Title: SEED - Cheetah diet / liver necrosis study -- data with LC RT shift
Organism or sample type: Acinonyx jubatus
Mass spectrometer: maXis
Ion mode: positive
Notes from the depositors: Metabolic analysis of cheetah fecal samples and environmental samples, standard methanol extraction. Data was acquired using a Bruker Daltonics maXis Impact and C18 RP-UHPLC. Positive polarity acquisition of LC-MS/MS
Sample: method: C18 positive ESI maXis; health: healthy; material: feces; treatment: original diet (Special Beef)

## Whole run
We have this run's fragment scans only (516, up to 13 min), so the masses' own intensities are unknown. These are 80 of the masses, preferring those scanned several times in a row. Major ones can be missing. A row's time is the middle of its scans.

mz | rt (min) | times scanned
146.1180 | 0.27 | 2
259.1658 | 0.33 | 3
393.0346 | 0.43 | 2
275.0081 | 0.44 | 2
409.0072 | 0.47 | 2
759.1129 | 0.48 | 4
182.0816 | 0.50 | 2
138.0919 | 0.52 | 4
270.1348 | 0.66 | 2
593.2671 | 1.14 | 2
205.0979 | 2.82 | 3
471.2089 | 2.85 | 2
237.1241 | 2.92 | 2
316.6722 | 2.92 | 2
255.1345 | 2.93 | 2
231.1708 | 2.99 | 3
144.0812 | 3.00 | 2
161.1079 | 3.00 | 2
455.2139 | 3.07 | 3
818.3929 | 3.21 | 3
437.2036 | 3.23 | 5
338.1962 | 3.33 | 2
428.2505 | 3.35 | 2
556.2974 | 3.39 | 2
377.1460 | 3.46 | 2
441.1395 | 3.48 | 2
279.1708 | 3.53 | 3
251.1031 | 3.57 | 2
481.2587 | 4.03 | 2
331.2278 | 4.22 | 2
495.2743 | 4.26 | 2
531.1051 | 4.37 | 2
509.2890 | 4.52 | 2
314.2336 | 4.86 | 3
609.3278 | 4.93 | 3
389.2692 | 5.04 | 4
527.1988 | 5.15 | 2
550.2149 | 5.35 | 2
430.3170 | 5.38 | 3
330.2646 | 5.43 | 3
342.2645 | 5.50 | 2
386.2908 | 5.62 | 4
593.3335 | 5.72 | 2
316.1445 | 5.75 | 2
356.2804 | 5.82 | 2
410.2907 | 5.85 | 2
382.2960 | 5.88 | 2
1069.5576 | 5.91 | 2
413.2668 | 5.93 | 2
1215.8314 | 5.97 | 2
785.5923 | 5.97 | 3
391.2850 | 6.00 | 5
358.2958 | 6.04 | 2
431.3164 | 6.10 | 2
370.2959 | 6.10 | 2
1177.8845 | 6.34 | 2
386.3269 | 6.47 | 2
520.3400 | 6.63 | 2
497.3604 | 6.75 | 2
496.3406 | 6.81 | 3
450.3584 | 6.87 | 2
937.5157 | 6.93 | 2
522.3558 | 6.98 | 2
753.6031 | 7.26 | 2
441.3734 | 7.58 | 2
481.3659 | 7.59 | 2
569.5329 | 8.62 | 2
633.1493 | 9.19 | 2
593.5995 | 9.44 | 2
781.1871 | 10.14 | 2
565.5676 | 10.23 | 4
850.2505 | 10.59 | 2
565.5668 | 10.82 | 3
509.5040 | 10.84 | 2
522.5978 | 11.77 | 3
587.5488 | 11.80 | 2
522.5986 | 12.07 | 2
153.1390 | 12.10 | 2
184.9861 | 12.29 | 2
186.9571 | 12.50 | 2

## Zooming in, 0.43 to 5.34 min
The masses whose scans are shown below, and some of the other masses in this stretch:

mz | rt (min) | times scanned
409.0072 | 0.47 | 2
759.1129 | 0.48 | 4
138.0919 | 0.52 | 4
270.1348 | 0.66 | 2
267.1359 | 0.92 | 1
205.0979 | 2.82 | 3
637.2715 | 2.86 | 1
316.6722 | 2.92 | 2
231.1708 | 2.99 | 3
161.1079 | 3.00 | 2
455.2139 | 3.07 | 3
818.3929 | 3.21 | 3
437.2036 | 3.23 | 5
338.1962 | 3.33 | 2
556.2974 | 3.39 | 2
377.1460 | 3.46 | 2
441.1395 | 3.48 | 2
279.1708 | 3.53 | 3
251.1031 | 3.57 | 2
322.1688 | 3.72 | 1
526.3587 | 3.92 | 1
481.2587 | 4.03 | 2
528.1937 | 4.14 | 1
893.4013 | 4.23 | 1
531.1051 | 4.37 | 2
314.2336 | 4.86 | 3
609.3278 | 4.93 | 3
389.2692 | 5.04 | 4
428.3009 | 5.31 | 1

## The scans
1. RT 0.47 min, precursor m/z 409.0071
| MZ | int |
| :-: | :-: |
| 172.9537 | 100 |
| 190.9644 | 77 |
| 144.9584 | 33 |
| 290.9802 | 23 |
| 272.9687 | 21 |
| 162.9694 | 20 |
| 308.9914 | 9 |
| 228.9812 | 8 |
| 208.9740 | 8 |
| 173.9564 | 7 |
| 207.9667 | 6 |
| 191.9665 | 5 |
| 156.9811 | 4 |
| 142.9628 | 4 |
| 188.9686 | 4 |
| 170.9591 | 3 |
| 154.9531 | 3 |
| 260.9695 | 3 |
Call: Likely inorganic or metal-containing ion. Confidence 0.80.

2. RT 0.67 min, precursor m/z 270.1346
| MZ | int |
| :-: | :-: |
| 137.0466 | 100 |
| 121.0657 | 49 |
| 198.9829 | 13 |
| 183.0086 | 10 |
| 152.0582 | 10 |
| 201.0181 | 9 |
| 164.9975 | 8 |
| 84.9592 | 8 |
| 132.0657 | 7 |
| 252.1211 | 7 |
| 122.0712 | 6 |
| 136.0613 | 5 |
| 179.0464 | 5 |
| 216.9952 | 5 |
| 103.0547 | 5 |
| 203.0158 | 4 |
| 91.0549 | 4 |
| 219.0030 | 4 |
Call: Ion formula probably C13H20NO5+. A better scan would help confirm this.

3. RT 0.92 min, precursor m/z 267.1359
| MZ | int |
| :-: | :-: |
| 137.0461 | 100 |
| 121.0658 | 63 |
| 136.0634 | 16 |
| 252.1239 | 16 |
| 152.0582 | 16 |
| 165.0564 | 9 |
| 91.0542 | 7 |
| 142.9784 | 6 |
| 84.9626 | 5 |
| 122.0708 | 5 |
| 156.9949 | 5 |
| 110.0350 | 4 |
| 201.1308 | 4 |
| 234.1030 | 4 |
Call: Small ions: 121.0658 C8H9O+, 91.0542 C7H7+.

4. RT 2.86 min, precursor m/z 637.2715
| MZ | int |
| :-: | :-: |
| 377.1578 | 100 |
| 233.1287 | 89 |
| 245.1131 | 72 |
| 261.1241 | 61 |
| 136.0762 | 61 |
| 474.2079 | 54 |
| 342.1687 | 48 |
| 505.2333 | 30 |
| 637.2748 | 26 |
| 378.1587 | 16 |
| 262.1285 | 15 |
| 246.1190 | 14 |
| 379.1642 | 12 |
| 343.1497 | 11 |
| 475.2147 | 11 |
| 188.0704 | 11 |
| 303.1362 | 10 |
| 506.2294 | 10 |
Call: Likely formula C29H40N4O12 ([M+H]+, ion C29H41N4O12+). Confidence 0.74.
Fragment ions:
637.2748 precursor
506.2294 C28H32N3O6+
377.1578 C15H25N2O9+
343.1497 C27H19+
303.1362 C16H19N2O4+
261.1241 C14H17N2O3+
233.1287 C13H17N2O2+
136.0762 C8H10NO+

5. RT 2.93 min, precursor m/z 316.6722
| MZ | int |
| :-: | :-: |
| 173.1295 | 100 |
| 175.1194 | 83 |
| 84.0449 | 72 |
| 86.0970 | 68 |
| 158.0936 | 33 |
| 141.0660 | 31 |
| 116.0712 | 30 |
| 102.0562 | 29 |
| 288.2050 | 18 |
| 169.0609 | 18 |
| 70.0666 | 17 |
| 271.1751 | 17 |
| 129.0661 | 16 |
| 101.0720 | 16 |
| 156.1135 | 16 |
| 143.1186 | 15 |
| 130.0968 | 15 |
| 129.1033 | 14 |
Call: Small ions: 116.0712 C5H10NO2+, 86.0970 C5H12N+, 84.0449 C4H6NO+.

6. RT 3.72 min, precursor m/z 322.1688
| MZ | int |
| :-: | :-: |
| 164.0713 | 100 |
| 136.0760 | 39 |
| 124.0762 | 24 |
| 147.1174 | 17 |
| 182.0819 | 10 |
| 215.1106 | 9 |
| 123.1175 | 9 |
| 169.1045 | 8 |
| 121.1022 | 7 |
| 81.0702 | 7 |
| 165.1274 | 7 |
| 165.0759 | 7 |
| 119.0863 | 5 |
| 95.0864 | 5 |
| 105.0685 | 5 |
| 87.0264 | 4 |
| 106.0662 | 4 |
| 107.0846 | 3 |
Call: Likely formula C14H27NO5S ([M+H]+, ion C14H28NO5S+). Confidence 0.92. Class: Carboxylic acids and derivatives. A better scan would help confirm this.
Fragment ions:
215.1106 C11H19O2S+ loss of C3H9NO3
169.1045 C10H17S+ loss of C4H11NO5
165.1274 C11H17O+
164.0713 C9H10NO2+
147.1174 C11H15+
136.0760 C8H10NO+
124.0762 C7H10NO+
123.1175 C9H15+ loss of C5H13NO5S
121.1022 C9H13+
119.0863 C9H11+
95.0864 C7H11+
87.0264 C4H7S+
81.0702 C6H9+

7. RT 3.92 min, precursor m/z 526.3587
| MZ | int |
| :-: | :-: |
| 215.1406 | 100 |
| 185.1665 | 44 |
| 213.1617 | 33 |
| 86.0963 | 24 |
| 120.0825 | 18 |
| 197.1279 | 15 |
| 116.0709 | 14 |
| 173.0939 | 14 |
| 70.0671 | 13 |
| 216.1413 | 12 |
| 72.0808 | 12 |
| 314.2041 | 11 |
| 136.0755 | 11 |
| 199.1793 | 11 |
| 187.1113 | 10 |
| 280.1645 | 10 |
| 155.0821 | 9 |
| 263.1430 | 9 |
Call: Small ions: 155.0821 C7H11N2O2+, 116.0709 C5H10NO2+, 86.0963 C5H12N+, 72.0808 C4H10N+.

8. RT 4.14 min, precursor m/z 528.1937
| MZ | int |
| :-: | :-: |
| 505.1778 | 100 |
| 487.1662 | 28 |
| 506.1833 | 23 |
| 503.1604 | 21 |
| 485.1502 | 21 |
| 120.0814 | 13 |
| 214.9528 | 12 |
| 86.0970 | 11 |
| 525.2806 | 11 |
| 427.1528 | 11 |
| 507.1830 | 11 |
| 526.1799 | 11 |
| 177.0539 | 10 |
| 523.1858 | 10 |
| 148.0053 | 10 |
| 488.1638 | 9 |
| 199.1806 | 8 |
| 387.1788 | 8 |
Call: Small ions: 120.0814 C8H10N+, 86.0970 C5H12N+.

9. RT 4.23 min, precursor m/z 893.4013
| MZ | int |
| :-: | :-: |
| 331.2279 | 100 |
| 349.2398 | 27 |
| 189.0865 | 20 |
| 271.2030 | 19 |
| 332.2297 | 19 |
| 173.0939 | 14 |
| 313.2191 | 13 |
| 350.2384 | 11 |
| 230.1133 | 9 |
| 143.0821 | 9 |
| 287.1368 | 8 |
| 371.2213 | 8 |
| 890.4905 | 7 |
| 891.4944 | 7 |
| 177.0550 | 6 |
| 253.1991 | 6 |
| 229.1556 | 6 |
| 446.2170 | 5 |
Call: Small ions: 143.0821 C6H11N2O2+.

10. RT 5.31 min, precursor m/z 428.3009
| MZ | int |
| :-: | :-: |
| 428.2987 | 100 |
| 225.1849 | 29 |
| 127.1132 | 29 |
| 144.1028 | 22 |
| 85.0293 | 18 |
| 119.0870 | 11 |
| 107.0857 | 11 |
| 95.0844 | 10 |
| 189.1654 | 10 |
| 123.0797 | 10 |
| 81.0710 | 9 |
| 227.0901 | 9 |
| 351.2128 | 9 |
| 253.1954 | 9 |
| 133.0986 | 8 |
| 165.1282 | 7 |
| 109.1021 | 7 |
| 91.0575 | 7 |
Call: Small ions: 165.1282 C11H17O+, 144.1028 C7H14NO2+, 109.1021 C8H13+, 107.0857 C8H11+, 85.0293 C4H5O2+.

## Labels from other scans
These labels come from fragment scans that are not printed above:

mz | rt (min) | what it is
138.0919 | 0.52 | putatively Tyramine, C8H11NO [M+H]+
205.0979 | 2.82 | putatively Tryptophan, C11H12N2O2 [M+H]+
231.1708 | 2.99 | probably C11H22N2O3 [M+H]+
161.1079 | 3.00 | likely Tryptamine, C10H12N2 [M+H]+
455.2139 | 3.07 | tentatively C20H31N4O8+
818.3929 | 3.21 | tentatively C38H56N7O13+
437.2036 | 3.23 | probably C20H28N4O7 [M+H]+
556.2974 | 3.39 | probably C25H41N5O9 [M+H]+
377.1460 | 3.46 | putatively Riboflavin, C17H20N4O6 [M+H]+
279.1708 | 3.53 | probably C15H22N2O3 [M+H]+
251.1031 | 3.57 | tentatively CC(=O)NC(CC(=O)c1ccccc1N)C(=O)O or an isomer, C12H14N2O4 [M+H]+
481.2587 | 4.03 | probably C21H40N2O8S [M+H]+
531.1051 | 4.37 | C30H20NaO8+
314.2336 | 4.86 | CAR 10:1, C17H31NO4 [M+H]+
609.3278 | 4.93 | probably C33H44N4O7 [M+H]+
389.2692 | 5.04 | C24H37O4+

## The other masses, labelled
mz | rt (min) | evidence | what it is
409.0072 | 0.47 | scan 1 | probably an inorganic or metal-containing ion
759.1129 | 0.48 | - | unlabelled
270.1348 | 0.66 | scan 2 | tentatively C13H20NO5+
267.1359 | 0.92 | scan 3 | unlabelled
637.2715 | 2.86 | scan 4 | probably C29H40N4O12 [M+H]+
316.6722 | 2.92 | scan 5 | unlabelled
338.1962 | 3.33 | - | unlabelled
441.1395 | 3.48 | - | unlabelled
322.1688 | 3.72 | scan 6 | probably C14H27NO5S [M+H]+
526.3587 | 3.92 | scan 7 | unlabelled
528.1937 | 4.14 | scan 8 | unlabelled
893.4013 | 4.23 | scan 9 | unlabelled
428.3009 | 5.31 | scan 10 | unlabelled